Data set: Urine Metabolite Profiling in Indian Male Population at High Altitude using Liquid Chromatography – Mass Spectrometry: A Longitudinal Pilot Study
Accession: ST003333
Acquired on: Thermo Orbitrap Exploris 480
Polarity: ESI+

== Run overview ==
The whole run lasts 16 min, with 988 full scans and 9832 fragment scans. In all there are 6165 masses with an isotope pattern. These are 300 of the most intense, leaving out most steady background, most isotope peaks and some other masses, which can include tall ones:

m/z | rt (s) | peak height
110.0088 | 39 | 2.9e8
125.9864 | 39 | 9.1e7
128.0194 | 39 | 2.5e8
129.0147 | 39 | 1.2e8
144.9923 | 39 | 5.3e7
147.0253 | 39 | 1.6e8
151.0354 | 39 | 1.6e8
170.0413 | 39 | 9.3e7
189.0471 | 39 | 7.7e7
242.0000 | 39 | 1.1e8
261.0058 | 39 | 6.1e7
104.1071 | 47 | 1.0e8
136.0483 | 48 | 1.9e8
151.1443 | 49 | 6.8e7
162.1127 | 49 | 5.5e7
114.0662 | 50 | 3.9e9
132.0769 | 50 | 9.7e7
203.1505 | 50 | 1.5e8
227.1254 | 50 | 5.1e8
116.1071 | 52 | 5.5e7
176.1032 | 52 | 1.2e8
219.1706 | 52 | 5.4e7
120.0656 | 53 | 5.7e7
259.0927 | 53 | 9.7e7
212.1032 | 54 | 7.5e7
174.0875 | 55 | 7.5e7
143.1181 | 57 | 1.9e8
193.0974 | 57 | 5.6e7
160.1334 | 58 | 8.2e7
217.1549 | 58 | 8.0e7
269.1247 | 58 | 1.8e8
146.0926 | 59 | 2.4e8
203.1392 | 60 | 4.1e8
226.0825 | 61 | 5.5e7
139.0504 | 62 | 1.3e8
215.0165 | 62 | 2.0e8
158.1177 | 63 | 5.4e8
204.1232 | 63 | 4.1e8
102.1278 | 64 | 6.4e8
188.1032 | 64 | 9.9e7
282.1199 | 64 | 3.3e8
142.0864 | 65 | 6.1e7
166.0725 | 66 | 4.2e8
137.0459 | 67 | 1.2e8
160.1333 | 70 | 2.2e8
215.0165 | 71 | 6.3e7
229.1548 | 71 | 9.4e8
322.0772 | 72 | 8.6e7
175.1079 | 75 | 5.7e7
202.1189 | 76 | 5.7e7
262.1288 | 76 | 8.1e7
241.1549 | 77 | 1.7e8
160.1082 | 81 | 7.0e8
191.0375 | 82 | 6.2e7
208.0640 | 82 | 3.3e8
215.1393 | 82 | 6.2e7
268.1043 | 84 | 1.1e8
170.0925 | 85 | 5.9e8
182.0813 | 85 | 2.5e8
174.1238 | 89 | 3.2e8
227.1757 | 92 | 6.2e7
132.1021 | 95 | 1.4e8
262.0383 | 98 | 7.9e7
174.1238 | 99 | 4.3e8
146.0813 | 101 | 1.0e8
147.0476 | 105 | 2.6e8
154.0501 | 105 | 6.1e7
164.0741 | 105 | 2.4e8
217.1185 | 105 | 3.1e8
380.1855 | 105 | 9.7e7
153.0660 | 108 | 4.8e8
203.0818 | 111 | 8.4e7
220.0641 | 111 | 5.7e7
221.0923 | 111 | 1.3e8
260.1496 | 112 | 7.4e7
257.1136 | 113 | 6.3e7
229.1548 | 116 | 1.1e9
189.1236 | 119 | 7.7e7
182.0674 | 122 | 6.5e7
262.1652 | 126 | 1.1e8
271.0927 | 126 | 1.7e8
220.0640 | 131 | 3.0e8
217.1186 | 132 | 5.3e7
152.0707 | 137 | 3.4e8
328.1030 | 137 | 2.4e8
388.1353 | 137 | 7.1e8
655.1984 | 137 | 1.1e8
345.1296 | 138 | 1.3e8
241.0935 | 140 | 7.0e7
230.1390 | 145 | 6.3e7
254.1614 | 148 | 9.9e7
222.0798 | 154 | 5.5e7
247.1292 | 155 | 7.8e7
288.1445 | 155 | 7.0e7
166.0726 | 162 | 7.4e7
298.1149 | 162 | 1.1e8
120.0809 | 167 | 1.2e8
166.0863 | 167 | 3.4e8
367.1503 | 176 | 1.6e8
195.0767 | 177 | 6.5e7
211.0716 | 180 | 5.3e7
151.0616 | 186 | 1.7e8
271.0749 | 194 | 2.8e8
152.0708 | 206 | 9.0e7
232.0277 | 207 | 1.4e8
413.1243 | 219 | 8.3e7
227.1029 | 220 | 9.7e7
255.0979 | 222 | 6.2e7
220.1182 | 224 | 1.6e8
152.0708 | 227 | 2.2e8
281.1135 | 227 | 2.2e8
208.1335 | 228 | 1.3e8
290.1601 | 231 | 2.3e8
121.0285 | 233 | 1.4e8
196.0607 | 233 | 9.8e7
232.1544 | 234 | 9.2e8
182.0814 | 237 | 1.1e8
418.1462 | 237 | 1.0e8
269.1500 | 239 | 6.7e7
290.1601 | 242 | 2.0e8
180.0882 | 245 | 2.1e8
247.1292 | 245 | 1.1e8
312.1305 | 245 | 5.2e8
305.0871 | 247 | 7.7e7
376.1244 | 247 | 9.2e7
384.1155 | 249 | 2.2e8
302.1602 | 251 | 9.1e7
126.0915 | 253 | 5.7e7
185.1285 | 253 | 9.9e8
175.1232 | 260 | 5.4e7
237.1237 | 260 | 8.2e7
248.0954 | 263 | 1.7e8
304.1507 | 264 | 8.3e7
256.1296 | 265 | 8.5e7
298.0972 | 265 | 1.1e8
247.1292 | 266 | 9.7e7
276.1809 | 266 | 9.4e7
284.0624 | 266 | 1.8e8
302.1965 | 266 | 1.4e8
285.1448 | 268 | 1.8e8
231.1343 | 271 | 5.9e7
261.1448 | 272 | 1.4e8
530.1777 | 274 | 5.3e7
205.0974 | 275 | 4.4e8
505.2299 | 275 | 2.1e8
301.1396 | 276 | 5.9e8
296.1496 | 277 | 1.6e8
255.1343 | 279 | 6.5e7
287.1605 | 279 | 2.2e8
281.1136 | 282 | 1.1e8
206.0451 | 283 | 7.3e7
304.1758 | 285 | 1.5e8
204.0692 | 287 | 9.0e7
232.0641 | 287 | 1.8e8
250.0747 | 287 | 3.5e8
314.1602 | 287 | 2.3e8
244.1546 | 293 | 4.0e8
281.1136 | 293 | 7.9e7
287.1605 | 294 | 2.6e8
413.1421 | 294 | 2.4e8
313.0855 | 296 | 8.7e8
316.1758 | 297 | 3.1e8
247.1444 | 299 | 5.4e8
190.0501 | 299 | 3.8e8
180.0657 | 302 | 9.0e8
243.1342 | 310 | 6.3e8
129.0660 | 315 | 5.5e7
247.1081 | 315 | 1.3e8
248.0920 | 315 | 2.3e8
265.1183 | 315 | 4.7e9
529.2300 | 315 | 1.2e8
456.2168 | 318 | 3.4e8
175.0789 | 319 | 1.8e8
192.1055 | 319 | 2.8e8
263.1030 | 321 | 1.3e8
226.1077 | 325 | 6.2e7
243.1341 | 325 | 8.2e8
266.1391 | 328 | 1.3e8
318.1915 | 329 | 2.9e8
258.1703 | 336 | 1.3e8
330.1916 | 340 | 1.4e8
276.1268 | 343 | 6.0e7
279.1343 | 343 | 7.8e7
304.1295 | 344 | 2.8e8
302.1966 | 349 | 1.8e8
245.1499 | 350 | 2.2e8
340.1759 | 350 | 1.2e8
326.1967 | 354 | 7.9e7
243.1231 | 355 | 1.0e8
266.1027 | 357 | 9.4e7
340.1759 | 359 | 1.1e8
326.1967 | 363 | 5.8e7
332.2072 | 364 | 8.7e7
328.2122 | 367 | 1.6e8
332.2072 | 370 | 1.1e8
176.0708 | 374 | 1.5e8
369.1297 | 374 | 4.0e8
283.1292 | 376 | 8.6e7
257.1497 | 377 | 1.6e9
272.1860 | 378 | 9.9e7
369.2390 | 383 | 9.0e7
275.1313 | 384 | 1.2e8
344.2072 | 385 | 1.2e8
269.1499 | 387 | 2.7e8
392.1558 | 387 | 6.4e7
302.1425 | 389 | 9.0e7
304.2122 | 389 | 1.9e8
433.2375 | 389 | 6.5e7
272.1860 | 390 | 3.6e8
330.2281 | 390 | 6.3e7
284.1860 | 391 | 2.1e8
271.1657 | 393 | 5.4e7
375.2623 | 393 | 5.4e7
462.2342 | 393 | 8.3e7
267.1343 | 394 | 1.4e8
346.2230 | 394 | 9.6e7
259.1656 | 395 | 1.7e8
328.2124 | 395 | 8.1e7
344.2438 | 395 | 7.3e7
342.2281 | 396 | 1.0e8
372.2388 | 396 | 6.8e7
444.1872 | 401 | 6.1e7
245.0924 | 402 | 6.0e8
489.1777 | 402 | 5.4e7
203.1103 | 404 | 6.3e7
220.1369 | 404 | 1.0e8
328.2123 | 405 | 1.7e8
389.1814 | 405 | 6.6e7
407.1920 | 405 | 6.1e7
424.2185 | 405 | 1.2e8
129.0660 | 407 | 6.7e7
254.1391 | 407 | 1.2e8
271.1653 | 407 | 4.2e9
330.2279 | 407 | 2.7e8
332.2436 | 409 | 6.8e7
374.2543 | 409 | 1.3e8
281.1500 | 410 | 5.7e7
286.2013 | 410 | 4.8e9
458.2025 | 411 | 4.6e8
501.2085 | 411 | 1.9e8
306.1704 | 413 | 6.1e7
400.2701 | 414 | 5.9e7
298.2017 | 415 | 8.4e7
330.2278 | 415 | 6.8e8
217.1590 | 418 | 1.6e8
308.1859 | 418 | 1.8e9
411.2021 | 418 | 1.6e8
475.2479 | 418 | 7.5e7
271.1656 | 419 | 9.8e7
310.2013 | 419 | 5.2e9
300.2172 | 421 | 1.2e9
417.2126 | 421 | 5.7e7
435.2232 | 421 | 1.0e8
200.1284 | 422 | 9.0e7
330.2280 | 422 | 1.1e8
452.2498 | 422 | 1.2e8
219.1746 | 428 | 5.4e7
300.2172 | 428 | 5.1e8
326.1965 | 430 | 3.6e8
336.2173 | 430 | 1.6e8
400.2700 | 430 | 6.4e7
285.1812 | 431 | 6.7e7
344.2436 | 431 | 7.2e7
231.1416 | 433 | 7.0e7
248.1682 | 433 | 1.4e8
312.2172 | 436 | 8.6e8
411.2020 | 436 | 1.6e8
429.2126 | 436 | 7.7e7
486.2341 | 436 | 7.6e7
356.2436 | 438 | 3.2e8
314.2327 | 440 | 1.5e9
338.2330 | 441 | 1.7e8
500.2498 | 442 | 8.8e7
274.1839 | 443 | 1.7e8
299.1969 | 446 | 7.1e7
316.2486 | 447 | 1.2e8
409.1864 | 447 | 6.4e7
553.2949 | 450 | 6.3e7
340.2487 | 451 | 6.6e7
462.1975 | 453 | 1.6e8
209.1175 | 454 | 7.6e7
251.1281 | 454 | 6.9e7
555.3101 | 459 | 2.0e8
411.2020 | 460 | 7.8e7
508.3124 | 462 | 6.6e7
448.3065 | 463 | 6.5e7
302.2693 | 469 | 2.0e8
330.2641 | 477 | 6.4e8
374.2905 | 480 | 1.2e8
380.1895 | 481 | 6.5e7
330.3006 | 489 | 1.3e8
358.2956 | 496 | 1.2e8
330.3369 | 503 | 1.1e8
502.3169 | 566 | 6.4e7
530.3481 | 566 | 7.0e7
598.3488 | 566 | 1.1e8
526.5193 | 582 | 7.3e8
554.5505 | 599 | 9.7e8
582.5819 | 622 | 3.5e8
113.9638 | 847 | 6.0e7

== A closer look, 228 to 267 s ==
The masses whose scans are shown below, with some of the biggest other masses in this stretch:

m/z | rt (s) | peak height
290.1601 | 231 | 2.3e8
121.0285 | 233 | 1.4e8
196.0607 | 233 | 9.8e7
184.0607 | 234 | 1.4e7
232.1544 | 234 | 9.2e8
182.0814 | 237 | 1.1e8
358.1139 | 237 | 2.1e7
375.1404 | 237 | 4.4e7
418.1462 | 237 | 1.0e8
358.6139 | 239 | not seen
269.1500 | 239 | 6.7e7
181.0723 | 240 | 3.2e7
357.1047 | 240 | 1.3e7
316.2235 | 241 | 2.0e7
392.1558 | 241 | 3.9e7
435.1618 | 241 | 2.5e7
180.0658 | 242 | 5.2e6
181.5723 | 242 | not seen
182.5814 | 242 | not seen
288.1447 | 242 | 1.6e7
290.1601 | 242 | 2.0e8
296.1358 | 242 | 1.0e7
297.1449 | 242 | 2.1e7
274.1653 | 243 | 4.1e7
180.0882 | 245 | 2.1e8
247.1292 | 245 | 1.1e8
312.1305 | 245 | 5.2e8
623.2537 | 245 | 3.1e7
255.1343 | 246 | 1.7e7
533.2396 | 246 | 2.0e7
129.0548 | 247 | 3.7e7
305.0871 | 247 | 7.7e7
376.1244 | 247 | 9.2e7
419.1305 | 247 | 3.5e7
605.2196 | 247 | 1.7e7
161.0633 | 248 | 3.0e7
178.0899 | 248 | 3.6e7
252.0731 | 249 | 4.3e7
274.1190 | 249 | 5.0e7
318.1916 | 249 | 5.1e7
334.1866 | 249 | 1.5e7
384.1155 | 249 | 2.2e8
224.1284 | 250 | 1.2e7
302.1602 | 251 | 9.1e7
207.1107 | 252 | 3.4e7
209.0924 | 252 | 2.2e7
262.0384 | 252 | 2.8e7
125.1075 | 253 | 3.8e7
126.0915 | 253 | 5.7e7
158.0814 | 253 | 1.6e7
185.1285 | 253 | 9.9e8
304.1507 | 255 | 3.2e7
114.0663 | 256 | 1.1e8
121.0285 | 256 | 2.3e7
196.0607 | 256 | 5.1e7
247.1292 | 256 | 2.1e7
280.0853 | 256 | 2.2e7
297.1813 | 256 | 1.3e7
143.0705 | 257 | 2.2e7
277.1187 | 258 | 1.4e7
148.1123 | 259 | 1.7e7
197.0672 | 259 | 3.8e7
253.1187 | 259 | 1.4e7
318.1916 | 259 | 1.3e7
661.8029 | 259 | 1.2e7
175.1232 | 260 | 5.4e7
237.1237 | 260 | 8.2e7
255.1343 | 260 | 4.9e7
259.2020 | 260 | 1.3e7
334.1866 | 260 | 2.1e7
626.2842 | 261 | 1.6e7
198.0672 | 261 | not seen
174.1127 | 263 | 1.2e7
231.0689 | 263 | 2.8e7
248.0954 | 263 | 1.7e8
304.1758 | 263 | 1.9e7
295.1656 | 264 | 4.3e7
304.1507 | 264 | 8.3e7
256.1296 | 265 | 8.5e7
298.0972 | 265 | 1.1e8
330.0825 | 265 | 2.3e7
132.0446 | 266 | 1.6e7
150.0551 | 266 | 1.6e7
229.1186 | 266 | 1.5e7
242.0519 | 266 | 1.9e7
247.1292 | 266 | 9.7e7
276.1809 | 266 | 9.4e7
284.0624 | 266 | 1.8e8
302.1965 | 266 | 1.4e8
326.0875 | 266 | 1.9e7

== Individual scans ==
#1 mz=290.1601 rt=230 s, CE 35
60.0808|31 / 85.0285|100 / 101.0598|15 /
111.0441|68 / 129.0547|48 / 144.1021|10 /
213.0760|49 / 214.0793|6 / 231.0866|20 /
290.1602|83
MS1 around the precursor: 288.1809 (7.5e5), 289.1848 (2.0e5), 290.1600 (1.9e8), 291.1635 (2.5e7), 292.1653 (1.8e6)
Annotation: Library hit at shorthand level: CAR 6:1;O2 | C13H23NO6 | [M+H]+. Belongs to acylcarnitine.
Peak formulas, by exact mass: m/z 290.1602 C13H24NO6+ precursor; m/z 231.0866 C10H15O6+ (loss of C3H9N); m/z 213.0760 C10H13O5+; m/z 144.1021 C7H14NO2+; m/z 129.0547 C6H9O3+; m/z 111.0441 C6H7O2+; m/z 101.0598 C5H9O2+; m/z 85.0285 C4H5O2+; m/z 60.0808 C3H10N+

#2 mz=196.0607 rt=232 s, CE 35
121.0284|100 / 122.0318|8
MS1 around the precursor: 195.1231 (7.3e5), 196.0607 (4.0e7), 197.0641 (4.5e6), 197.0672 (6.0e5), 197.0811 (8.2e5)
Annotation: Ion formula C9H10NO4+; adduct and structure open. Estimated probability 1.00.
Peak formulas, by exact mass: m/z 121.0284 C7H5O2+ (loss of C2H5NO2)

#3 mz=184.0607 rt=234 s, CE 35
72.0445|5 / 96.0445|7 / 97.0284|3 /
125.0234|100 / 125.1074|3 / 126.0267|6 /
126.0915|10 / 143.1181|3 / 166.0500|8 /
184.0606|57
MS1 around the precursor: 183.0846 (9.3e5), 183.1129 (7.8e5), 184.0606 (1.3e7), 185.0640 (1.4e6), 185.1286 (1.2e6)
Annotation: Ion formula C8H10NO4+; adduct and structure open. Estimated probability 1.00. Class: Furans.
Peak formulas, by exact mass: m/z 184.0606 C8H10NO4+ precursor; m/z 166.0500 C8H8NO3+ (loss of H2O); m/z 125.0234 C6H5O3+ (loss of C2H5NO); m/z 96.0445 C5H6NO+ (loss of C3H4O3); m/z 72.0445 C3H6NO+

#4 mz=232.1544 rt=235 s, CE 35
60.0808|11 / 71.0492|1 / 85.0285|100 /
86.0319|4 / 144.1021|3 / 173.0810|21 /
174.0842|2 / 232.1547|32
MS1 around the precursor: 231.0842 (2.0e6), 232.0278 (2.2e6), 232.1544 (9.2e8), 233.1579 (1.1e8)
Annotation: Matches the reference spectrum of CAR 4:0: C11H21NO4, ion [M+H]+. The spectrum gives chain length, not branching or attachment site. (acylcarnitine).
Peak formulas, by exact mass: m/z 232.1547 C11H22NO4+ precursor; m/z 173.0810 C8H13O4+ (loss of C3H9N); m/z 144.1021 C7H14NO2+ (loss of C4H8O2); m/z 85.0285 C4H5O2+; m/z 71.0492 C4H7O+; m/z 60.0808 C3H10N+

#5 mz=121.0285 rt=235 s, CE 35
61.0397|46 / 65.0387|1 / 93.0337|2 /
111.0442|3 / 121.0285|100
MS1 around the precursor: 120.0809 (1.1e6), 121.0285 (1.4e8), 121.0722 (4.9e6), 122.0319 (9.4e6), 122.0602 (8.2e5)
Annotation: Comes out with scan 2, whose fragments include this mass, so it may be a piece broken off in the ion source. From this scan alone: Best ion formula, uncertain: C7H5O2+.

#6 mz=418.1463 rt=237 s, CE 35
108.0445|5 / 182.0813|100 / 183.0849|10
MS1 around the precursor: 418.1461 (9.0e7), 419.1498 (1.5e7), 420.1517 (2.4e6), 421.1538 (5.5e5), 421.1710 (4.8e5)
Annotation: Best ion formula, uncertain: C16H24N3O10+. Estimated probability 0.56.
Peak formulas, by exact mass: m/z 182.0813 C9H12NO3+; m/z 108.0445 C6H6NO+

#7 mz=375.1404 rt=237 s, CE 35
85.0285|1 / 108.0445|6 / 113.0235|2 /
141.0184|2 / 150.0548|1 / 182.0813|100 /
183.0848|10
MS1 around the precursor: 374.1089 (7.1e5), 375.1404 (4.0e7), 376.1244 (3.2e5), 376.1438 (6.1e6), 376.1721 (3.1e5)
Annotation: [M+NH4]+ of C15H19NO9; a weak lead is COc1cc(NC(C)=O)ccc1OC1OC(C(=O)O)C(O)C(O)C1O or something close to it. Estimated probability 0.63. Class: Organooxygen compounds.
Peak formulas, by exact mass: m/z 182.0813 C9H12NO3+; m/z 108.0445 C6H6NO+

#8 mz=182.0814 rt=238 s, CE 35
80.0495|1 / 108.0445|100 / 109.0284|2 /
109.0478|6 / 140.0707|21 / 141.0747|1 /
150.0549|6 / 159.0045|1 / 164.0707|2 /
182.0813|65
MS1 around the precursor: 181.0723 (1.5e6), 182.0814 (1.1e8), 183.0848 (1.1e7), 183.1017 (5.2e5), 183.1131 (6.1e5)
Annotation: Comes out with scan 6, whose fragments include this mass, so it may be a piece broken off in the ion source. Going by this scan only: Ion formula C9H12NO3+; adduct and structure open. Estimated probability 1.00.
Peak formulas, by exact mass: m/z 182.0813 C9H12NO3+ precursor; m/z 150.0549 C8H8NO2+ (loss of CH4O); m/z 140.0707 C7H10NO2+ (loss of C2H2O); m/z 108.0445 C6H6NO+ (loss of C3H6O2)

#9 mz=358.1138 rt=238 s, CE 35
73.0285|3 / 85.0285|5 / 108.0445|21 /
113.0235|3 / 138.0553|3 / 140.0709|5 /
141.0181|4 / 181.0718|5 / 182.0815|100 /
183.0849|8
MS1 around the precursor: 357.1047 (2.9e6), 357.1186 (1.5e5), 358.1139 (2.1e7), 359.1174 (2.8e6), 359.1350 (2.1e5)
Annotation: Appears at about the same time as scan 7, and the two masses fit one molecule, C15H19NO9, as [M+NH4]+ there and [M+H]+ here. [M+H]+ of C15H19NO9; a weak lead is COc1cc(NC(C)=O)ccc1OC1OC(C(=O)O)C(O)C(O)C1O or something close to it. Estimated probability 0.67. Class: Organooxygen compounds.
Peak formulas, by exact mass: m/z 182.0815 C9H12NO3+; m/z 141.0181 C6H5O4+; m/z 140.0709 C7H10NO2+; m/z 108.0445 C6H6NO+; m/z 85.0285 C4H5O2+

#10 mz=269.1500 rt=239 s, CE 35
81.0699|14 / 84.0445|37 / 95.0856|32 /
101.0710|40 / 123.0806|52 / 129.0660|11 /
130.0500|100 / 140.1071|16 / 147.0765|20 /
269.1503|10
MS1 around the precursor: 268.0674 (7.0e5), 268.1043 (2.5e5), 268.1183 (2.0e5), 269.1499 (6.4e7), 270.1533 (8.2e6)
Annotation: Ion C13H21N2O4+, likely [M+H]+ of C13H20N2O4; structure open. Estimated probability 0.75. Class: Carboxylic acids and derivatives.
Peak formulas, by exact mass: m/z 269.1503 C13H21N2O4+ precursor; m/z 147.0765 C5H11N2O3+; m/z 140.1071 C8H14NO+; m/z 130.0500 C5H8NO3+; m/z 129.0660 C5H9N2O2+; m/z 123.0806 C8H11O+; m/z 101.0710 C4H9N2O+; m/z 95.0856 C7H11+; m/z 84.0445 C4H6NO+; m/z 81.0699 C6H9+

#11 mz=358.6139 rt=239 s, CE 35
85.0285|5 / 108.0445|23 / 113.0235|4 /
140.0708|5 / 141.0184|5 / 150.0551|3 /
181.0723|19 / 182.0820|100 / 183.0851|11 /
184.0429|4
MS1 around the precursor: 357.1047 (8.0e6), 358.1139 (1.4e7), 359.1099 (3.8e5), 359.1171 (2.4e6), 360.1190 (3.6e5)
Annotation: Fragments with one fitting formula: 140.0708 C7H10NO2+, 108.0445 C6H6NO+.

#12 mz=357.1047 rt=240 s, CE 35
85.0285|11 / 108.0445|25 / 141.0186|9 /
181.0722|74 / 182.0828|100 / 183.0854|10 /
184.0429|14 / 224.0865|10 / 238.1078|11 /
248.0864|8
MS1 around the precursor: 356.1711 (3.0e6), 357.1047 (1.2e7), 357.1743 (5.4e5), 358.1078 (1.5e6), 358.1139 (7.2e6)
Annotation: Mass differences fit C6H8O6 to 181.0722. Fragments with one fitting formula: 141.0186 C6H5O4+, 108.0445 C6H6NO+, 85.0285 C4H5O2+.

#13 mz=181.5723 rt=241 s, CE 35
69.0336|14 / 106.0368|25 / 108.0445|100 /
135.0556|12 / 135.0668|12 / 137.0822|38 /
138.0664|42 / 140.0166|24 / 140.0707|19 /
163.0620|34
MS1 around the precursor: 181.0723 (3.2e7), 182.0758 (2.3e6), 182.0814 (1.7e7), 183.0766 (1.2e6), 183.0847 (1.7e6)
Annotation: Not annotated.

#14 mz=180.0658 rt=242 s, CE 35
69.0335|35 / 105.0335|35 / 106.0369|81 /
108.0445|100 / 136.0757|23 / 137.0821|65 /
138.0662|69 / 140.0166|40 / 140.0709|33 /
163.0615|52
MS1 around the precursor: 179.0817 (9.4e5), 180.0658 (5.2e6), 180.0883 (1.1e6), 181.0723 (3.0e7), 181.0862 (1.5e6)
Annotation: Best ion formula, uncertain: C9H10NO3+.

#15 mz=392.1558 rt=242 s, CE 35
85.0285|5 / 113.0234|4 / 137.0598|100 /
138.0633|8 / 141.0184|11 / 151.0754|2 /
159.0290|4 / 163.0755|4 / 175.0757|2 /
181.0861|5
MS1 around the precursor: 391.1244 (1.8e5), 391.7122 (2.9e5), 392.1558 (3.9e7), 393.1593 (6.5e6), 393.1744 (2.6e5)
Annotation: Ion C16H26NO10+, likely [M+NH4]+ of C16H22O10; structure open. Estimated probability 0.99. Class: Organooxygen compounds.
Peak formulas, by exact mass: m/z 181.0861 C10H13O3+; m/z 163.0755 C10H11O2+; m/z 141.0184 C6H5O4+; m/z 137.0598 C8H9O2+; m/z 85.0285 C4H5O2+

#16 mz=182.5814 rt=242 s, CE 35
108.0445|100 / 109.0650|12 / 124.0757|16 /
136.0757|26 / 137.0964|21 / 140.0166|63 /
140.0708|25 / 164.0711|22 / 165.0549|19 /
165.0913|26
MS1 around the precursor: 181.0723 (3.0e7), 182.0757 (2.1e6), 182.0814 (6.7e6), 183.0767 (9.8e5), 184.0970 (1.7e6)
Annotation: No confident match or formula.

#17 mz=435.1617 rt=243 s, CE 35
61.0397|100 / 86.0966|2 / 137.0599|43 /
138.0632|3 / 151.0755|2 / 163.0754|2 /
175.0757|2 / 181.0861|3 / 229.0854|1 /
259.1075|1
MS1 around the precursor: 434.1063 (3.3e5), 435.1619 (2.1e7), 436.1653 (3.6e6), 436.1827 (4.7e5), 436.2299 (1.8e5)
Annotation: Formula only (level 4): C17H26N2O11, [M+H]+.
Peak formulas, by exact mass: m/z 137.0599 C8H9O2+

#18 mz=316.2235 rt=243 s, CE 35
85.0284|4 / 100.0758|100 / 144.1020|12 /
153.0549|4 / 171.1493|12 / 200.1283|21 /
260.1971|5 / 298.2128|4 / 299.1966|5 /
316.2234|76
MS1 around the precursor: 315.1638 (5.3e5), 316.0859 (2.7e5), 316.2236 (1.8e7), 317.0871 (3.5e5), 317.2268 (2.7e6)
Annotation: Ion C15H30N3O4+, likely [M+H]+ of C15H29N3O4; structure open. Estimated probability 0.93.
Peak formulas, by exact mass: m/z 316.2234 C15H30N3O4+ precursor; m/z 299.1966 C15H27N2O4+ (loss of NH3); m/z 260.1971 C12H26N3O3+ (loss of C3H4O); m/z 200.1283 C10H18NO3+; m/z 171.1493 C9H19N2O+; m/z 153.0549 C8H9O3+; m/z 144.1020 C7H14NO2+; m/z 100.0758 C5H10NO+; m/z 85.0284 C4H5O2+

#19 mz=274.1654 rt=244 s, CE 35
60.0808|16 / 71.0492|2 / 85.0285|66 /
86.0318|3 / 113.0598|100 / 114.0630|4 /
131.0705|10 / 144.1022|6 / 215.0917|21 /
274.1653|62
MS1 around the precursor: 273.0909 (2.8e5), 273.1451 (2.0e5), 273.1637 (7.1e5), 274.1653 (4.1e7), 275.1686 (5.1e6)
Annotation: Lipid: CAR 6:1;O (C13H23NO5, [M+H]+). Only the carbons, unsaturation and extra oxygens of the chain are known.
Peak formulas, by exact mass: m/z 274.1653 C13H24NO5+ precursor; m/z 215.0917 C10H15O5+ (loss of C3H9N); m/z 144.1022 C7H14NO2+; m/z 131.0705 C6H11O3+; m/z 113.0598 C6H9O2+; m/z 85.0285 C4H5O2+; m/z 60.0808 C3H10N+

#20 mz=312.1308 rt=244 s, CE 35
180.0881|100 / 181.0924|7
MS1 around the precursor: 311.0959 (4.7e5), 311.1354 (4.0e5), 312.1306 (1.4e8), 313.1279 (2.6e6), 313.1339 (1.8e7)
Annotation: [M+H]+ of C12H17N5O5; a weak lead is N2,N2-Dimethylguanosine, CN(C)c1nc2c(ncn2C2OC(CO)C(O)C2O)c(=O)[nH]1 or something close to it. Estimated probability 0.52. Class: Purine nucleosides.
Peak formulas, by exact mass: m/z 180.0881 C7H10N5O+
Ranked candidates for C12H17N5O5 [M+H]+: N2,N2-Dimethylguanosine, CN(C)c1nc2c(ncn2C2OC(CO)C(O)C2O)c(=O)[nH]1: 28%; CCNc1nc2c(=O)[nH]cnc2n1C1OC(CO)C(O)C1O: 4%; other: 68%

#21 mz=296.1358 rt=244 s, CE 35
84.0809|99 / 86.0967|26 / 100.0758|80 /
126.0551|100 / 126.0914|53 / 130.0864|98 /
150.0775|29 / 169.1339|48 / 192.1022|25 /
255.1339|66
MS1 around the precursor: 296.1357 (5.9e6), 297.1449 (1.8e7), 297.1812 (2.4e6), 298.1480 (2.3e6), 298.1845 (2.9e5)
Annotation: Ion formula C12H18N5O4+; adduct and structure open. Possibly formed in the source. Estimated probability 0.91.
Peak formulas, by exact mass: m/z 169.1339 C9H17N2O+; m/z 150.0775 C6H8N5+; m/z 130.0864 C6H12NO2+; m/z 126.0914 C7H12NO+; m/z 126.0551 C6H8NO2+; m/z 100.0758 C5H10NO+; m/z 86.0967 C5H12N+; m/z 84.0809 C5H10N+

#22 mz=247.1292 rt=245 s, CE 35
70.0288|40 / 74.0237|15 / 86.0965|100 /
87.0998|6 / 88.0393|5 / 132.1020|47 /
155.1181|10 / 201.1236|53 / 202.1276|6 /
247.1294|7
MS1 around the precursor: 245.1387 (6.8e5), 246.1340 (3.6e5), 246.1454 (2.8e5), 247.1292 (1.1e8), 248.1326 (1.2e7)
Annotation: Ion C10H19N2O5+, likely [M+H]+ of C10H18N2O5; structure open. Estimated probability 0.99.
Peak formulas, by exact mass: m/z 247.1294 C10H19N2O5+ precursor; m/z 201.1236 C9H17N2O3+ (loss of CH2O2); m/z 155.1181 C8H15N2O+ (loss of C2H4O4); m/z 132.1020 C6H14NO2+; m/z 88.0393 C3H6NO2+; m/z 86.0965 C5H12N+; m/z 74.0237 C2H4NO2+; m/z 70.0288 C3H4NO+
Ranked candidates for C10H18N2O5 [M+H]+: beta-Aspartylleucine, CC(C)CC(NC(=O)CC(N)C(=O)O)C(=O)O: 43%; Asp-Ile, CCC(C)C(NC(=O)C(N)CC(=O)O)C(=O)O: 3%; other: 54%

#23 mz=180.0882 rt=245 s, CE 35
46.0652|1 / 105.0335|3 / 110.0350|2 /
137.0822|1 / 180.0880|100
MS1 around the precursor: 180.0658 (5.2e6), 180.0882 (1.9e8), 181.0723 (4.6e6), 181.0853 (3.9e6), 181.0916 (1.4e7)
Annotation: Elutes with scan 20, whose fragments include this mass, so it may be a piece formed before the scan. Going by this scan only: Ion formula C7H10N5O+; adduct and structure open. Possibly formed in the source.

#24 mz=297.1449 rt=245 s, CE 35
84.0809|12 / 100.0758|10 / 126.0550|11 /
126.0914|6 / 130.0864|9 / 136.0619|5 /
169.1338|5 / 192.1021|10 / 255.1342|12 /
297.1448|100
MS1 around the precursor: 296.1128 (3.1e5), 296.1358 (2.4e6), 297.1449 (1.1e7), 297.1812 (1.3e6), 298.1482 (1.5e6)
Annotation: Ion C14H21N2O5+, likely [M+H]+ of C14H20N2O5; structure open. Estimated probability 0.85. Class: Carboxylic acids and derivatives.
Peak formulas, by exact mass: m/z 297.1448 C14H21N2O5+ precursor; m/z 255.1342 C12H19N2O4+ (loss of C2H2O); m/z 192.1021 C11H14NO2+; m/z 169.1338 C9H17N2O+; m/z 130.0864 C6H12NO2+; m/z 126.0914 C7H12NO+; m/z 126.0550 C6H8NO2+; m/z 100.0758 C5H10NO+; m/z 84.0809 C5H10N+
Ranked candidates for C14H20N2O5 [M+H]+: CC(=O)NC(CCCCn1cc(O)c(=O)cc1C)C(=O)O (in silico): 11%; CC(=O)NC(CCCCn1ccc(=O)c(O)c1C)C(=O)O (in silico): 7%; other: 82%

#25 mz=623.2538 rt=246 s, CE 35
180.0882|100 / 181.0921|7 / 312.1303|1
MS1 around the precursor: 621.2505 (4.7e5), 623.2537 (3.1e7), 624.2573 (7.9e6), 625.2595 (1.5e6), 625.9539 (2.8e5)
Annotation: Appears at about the same time as scan 20, and together they fit one molecule, C12H17N5O5, as [M+H]+ there and [2M+H]+ here. The ion is then C24H35N10O10+.
Peak formulas, by exact mass: m/z 180.0882 C7H10N5O+

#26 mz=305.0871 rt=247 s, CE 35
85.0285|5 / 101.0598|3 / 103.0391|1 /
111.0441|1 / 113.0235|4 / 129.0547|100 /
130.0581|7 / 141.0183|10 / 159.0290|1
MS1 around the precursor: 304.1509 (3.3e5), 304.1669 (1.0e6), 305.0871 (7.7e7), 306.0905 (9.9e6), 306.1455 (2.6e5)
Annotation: Ion C12H17O9+, likely [M+H]+ of C12H16O9; structure open. Estimated probability 0.96. Class: Organooxygen compounds.
Peak formulas, by exact mass: m/z 141.0183 C6H5O4+; m/z 129.0547 C6H9O3+; m/z 85.0285 C4H5O2+
Ranked candidates for C12H16O9 [M+H]+: CC1=C(OC2OC(C(=O)O)C(O)C(O)C2O)C(=O)C(C)O1 (in silico): 16%; other: 84%

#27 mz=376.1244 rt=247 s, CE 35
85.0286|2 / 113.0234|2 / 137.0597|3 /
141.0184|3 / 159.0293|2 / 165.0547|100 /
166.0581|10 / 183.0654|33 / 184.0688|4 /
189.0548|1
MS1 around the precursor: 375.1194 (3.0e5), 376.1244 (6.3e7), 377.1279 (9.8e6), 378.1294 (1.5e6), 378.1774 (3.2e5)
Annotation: Ion C15H22NO10+, likely [M+NH4]+ of C15H18O10; structure open. Estimated probability 1.00. Class: Organooxygen compounds.
Peak formulas, by exact mass: m/z 183.0654 C9H11O4+; m/z 165.0547 C9H9O3+
Ranked candidates for C15H18O10 [M+NH4]+: O=C(O)CCc1cc(O)cc(OC2OC(C(=O)O)C(O)C(O)C2O)c1: 8%; O=C(CCc1cc(O)cc(O)c1)OC1OC(C(=O)O)C(O)C(O)C1O (in silico): 3%; other: 89%

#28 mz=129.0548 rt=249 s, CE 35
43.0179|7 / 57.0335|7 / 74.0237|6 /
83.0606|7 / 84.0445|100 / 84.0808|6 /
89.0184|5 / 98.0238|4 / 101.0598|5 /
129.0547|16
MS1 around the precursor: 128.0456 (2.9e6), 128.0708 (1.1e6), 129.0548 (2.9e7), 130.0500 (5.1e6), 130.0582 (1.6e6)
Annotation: Elutes with scan 26, which has this ion among its fragments, so it may be a piece formed before the scan. Going by this scan only: Ion formula C6H9O3+; adduct and structure open. Possibly formed in the source. Some main peaks are unassigned, so the spectrum may be mixed.

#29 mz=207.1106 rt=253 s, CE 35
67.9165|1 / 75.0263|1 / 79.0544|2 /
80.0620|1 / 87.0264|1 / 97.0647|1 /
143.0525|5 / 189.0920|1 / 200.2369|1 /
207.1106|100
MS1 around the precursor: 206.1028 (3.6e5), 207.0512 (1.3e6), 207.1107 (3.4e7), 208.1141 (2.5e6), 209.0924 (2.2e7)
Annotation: Ion formula C9H16N2NaO2+; adduct and structure open. This ion alone may not settle the call.

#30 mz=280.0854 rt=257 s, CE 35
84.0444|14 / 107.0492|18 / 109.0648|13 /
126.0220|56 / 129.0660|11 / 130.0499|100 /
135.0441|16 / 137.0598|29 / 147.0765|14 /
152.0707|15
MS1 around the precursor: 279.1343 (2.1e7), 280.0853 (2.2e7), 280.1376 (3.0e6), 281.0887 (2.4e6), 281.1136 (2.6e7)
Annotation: Tentatively the lipid FA 8:2;O2 amide of taurine (C10H17NO6S, [M+H]+). Estimated probability 0.64.
Peak formulas, by exact mass: m/z 152.0707 C8H10NO2+; m/z 137.0598 C8H9O2+; m/z 135.0441 C8H7O2+; m/z 130.0499 C5H8NO3+; m/z 126.0220 C2H8NO3S+; m/z 109.0648 C7H9O+; m/z 107.0492 C7H7O+; m/z 84.0444 C4H6NO+

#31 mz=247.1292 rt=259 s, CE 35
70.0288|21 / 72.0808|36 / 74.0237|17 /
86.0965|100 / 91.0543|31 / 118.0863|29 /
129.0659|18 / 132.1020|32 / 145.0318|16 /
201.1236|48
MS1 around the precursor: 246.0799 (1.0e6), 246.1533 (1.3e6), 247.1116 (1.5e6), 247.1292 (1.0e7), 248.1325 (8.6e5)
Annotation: Ion C10H19N2O5+, likely [M+H]+ of C10H18N2O5; structure open. Estimated probability 0.94. Class: Carboxylic acids and derivatives.
Peak formulas, by exact mass: m/z 201.1236 C9H17N2O3+ (loss of CH2O2); m/z 132.1020 C6H14NO2+; m/z 129.0659 C5H9N2O2+; m/z 118.0863 C5H12NO2+; m/z 91.0543 C7H7+; m/z 86.0965 C5H12N+; m/z 74.0237 C2H4NO2+; m/z 72.0808 C4H10N+; m/z 70.0288 C3H4NO+

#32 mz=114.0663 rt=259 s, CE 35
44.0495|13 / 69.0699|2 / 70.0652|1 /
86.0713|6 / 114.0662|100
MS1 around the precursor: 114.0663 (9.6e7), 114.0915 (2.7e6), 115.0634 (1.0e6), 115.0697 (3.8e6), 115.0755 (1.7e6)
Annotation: Likely Creatinine, CN1CC(=O)NC1=N (C4H7N3O, [M+H]+). Estimated probability 0.79.
Peak formulas, by exact mass: m/z 114.0662 C4H8N3O+ precursor; m/z 86.0713 C3H8N3+ (loss of CO); m/z 44.0495 C2H6N+ (loss of C2H2N2O)
Ranked candidates for C4H7N3O [M+H]+: Creatinine, CN1CC(=O)NC1=N: 79%; other: 21%

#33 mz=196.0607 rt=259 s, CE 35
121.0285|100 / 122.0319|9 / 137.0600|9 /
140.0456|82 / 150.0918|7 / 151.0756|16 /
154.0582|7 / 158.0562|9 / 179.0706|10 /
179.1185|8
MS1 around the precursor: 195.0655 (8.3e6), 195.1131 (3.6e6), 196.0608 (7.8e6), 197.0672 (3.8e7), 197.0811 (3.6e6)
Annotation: Ion formula C9H10NO4+; adduct and structure open.

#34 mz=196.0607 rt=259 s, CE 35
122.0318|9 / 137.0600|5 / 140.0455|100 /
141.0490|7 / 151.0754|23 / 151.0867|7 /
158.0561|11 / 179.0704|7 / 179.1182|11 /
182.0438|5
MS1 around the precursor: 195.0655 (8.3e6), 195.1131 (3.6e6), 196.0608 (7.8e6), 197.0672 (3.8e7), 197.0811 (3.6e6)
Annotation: Ion formula C9H10NO4+; adduct and structure open. A better scan would help confirm this.

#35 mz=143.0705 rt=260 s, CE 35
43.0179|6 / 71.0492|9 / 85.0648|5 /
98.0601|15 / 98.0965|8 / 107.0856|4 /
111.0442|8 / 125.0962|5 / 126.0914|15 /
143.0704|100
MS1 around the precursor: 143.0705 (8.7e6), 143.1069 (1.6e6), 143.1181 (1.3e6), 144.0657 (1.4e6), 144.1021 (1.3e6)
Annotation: Ion C7H11O3+, likely [M+H]+ of C7H10O3; structure open. Estimated probability 0.97.
Peak formulas, by exact mass: m/z 143.0704 C7H11O3+ precursor; m/z 111.0442 C6H7O2+ (loss of CH4O); m/z 85.0648 C5H9O+ (loss of C2H2O2); m/z 71.0492 C4H7O+ (loss of C3H4O2); m/z 43.0179 C2H3O+
Ranked candidates for C7H10O3 [M+H]+: 4-methoxy-5,5-dimethylfuran-2-one, COC1=CC(=O)OC1(C)C: 5%; 2,3-dimethoxycyclopent-2-en-1-one, COC1=C(OC)C(=O)CC1: 3%; COC1=CC(=O)OCC1C (in silico): 3%; other: 89%

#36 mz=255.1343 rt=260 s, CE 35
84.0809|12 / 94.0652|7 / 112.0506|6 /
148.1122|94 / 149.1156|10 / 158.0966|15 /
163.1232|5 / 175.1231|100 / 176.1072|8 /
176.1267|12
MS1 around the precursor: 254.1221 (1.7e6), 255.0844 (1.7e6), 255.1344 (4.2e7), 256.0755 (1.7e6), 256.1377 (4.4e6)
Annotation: Tentatively pyrraline, NC(CCCCn1c(C=O)ccc1CO)C(=O)O (C12H18N2O4, [M+H]+). Estimated probability 0.69. Class: Carboxylic acids and derivatives.
Peak formulas, by exact mass: m/z 176.1072 C11H14NO+ (loss of CH5NO3); m/z 175.1231 C11H15N2+ (loss of CH4O4); m/z 163.1232 C10H15N2+ (loss of C2H4O4); m/z 158.0966 C11H12N+; m/z 148.1122 C10H14N+; m/z 94.0652 C6H8N+; m/z 84.0809 C5H10N+
Ranked candidates for C12H18N2O4 [M+H]+: pyrraline, NC(CCCCn1c(C=O)ccc1CO)C(=O)O: 69%; NC(CCCCc1cc(CO)[nH]c1C=O)C(=O)O: 4%; other: 27%

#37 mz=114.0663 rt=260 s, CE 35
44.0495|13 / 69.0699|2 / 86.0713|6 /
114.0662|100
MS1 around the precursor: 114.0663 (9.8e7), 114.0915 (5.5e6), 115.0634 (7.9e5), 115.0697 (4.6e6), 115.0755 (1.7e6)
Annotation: Ion C4H8N3O+, likely [M+H]+ of C4H7N3O; structure open. Estimated probability 0.78.
Peak formulas, by exact mass: m/z 114.0662 C4H8N3O+ precursor; m/z 86.0713 C3H8N3+ (loss of CO); m/z 44.0495 C2H6N+ (loss of C2H2N2O)
Ranked candidates for C4H7N3O [M+H]+: Creatinine, CN1CC(=O)NC1=N: 36%; other: 64%

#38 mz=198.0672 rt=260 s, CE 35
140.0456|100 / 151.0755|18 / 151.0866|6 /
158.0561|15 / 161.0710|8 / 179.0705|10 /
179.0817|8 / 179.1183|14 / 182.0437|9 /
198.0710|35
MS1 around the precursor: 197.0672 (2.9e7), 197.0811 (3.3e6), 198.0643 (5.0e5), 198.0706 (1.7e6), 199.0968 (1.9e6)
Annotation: No annotation. The spectrum may be mixed.

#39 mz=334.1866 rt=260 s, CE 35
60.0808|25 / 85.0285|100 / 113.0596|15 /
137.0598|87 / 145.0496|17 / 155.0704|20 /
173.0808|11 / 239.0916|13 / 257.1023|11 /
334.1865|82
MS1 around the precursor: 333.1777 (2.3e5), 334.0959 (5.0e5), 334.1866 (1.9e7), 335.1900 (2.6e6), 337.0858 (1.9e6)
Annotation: Tentatively the lipid CAR 8:1;O3 (C15H27NO7, [M+H]+). Estimated probability 0.65.
Peak formulas, by exact mass: m/z 334.1865 C15H28NO7+ precursor; m/z 257.1023 C12H17O6+; m/z 239.0916 C12H15O5+; m/z 173.0808 C8H13O4+; m/z 155.0704 C8H11O3+; m/z 145.0496 C6H9O4+; m/z 137.0598 C8H9O2+; m/z 113.0596 C6H9O2+; m/z 85.0285 C4H5O2+; m/z 60.0808 C3H10N+

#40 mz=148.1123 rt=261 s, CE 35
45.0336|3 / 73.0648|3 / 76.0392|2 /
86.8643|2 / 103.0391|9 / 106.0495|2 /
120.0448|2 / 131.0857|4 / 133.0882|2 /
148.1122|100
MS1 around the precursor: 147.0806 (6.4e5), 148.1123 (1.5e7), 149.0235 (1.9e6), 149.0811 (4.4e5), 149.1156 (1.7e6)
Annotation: Appears at about the same time as scan 36, whose fragments include this mass, so it may be a piece broken off in the ion source. Without that clue: Ion formula C10H14N+; adduct and structure open. A better scan would help confirm this.

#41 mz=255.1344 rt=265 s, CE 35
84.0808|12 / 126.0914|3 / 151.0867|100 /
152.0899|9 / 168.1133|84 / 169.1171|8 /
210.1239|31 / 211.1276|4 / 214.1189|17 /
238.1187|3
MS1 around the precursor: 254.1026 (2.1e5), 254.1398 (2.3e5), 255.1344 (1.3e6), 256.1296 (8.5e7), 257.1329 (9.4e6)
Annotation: Fragments with one fitting formula: 151.0867 C8H11N2O+, 84.0808 C5H10N+.

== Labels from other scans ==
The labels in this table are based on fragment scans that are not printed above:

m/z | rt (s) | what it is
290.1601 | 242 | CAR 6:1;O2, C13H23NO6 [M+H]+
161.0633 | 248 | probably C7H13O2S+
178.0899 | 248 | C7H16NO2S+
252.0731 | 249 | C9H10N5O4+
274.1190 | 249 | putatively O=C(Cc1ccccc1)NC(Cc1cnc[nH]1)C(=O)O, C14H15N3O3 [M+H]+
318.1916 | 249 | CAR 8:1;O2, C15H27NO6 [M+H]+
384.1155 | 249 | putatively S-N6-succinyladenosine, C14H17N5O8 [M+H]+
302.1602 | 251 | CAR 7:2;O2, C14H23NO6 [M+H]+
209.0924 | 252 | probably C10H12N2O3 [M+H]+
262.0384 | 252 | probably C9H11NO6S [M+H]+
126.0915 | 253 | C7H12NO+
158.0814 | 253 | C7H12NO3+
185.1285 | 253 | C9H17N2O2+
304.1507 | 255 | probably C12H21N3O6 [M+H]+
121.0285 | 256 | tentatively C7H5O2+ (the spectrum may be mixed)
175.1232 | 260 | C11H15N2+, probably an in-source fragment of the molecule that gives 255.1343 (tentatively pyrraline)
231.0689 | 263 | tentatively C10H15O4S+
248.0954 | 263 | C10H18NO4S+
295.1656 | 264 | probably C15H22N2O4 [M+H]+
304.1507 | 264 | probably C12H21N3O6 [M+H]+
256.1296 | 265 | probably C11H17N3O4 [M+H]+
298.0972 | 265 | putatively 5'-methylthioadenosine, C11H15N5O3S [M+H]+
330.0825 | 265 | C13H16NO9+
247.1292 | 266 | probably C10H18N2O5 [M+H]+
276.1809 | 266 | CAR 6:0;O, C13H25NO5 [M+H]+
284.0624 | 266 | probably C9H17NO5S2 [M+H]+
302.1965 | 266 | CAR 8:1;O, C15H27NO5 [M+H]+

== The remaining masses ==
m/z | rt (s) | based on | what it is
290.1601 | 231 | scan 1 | putatively CAR 6:1;O2, C13H23NO6 [M+H]+
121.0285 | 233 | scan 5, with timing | C7H5O2+, probably an in-source fragment of the molecule that gives 196.0607 (C9H10NO4+)
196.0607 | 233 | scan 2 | C9H10NO4+
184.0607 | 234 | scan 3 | C8H10NO4+
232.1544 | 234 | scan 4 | putatively CAR 4:0, C11H21NO4 [M+H]+
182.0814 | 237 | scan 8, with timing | C9H12NO3+, probably an in-source fragment of the molecule that gives 418.1462 (tentatively C16H24N3O10+)
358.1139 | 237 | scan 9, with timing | probably [M+H]+ of the molecule that gives 375.1404 (tentatively COc1cc(NC(C)=O)ccc1OC1OC(C(=O)O)C(O)C(O)C1O or an isomer)
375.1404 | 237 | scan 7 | tentatively COc1cc(NC(C)=O)ccc1OC1OC(C(=O)O)C(O)C(O)C1O or an isomer, C15H19NO9 [M+NH4]+
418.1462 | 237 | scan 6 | tentatively C16H24N3O10+
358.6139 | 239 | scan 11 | unknown
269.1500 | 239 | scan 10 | probably C13H20N2O4 [M+H]+
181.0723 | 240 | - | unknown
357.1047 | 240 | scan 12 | unknown
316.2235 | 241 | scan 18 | probably C15H29N3O4 [M+H]+
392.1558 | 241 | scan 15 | probably C16H22O10 [M+NH4]+
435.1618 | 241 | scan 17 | probably C17H26N2O11 [M+H]+
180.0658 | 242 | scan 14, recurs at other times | tentatively C9H10NO3+ (perhaps background, or a peak's tail)
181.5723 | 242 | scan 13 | unknown
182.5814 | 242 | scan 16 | unknown
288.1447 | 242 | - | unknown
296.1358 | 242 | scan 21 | probably C12H18N5O4+
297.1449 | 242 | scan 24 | probably C14H20N2O5 [M+H]+
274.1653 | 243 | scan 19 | CAR 6:1;O, C13H23NO5 [M+H]+
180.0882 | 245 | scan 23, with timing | C7H10N5O+, probably an in-source fragment of the molecule that gives 312.1305 (tentatively N2,N2-Dimethylguanosine or an isomer)
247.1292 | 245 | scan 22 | probably C10H18N2O5 [M+H]+
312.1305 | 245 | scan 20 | tentatively N2,N2-Dimethylguanosine or an isomer, C12H17N5O5 [M+H]+
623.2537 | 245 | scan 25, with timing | probably [2M+H]+ of the molecule that gives 312.1305 (tentatively N2,N2-Dimethylguanosine or an isomer)
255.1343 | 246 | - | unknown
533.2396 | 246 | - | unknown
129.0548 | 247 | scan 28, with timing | C6H9O3+, probably an in-source fragment of the molecule that gives 305.0871 (C12H16O9)
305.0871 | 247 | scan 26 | probably C12H16O9 [M+H]+
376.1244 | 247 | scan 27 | probably C15H18O10 [M+NH4]+
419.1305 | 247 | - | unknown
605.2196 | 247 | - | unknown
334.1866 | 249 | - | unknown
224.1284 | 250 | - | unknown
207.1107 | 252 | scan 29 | probably C9H16N2NaO2+
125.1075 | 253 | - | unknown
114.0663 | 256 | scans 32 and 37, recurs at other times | likely Creatinine, C4H7N3O [M+H]+ (perhaps background, or a peak's tail)
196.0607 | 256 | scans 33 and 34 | probably C9H10NO4+
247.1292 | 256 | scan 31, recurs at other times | probably C10H18N2O5 [M+H]+ (perhaps background, or a peak's tail)
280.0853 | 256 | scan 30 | tentatively FA 8:2;O2 amide of taurine, C10H17NO6S [M+H]+
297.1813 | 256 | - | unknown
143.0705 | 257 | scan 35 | probably C7H10O3 [M+H]+
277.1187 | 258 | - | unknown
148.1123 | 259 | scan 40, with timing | C10H14N+, probably an in-source fragment of the molecule that gives 255.1343 (tentatively pyrraline)
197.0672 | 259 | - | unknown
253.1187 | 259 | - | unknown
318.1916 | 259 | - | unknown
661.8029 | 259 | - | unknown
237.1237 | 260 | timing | probably [M+H-H2O]+ of the molecule that gives 255.1343 (tentatively pyrraline)
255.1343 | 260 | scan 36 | tentatively pyrraline, C12H18N2O4 [M+H]+
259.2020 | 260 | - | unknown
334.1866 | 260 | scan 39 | tentatively CAR 8:1;O3, C15H27NO7 [M+H]+
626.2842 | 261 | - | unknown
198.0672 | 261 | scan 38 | unknown
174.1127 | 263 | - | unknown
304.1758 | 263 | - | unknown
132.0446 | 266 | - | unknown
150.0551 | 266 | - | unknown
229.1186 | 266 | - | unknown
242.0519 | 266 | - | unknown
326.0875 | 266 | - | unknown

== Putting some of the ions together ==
- At 237 s, 2 masses probably come from one molecule, tentatively COc1cc(NC(C)=O)ccc1OC1OC(C(=O)O)C(O)C(O)C1O or an isomer (C15H19NO9): 375.1404 [M+NH4]+ and 358.1139 [M+H]+.
- At 245 s, 3 masses probably come from one molecule, tentatively N2,N2-Dimethylguanosine or an isomer (C12H17N5O5): 312.1305 [M+H]+, 623.2537 [2M+H]+ and 180.0882 fragment.
- At 247 s, 2 masses probably come from one molecule, C12H16O9: 305.0871 [M+H]+ and 129.0548 fragment.
- At 260 s, 4 masses probably come from one molecule, tentatively pyrraline (C12H18N2O4): 255.1343 [M+H]+, 237.1237 [M+H-H2O]+, 148.1123 fragment and 175.1232 fragment.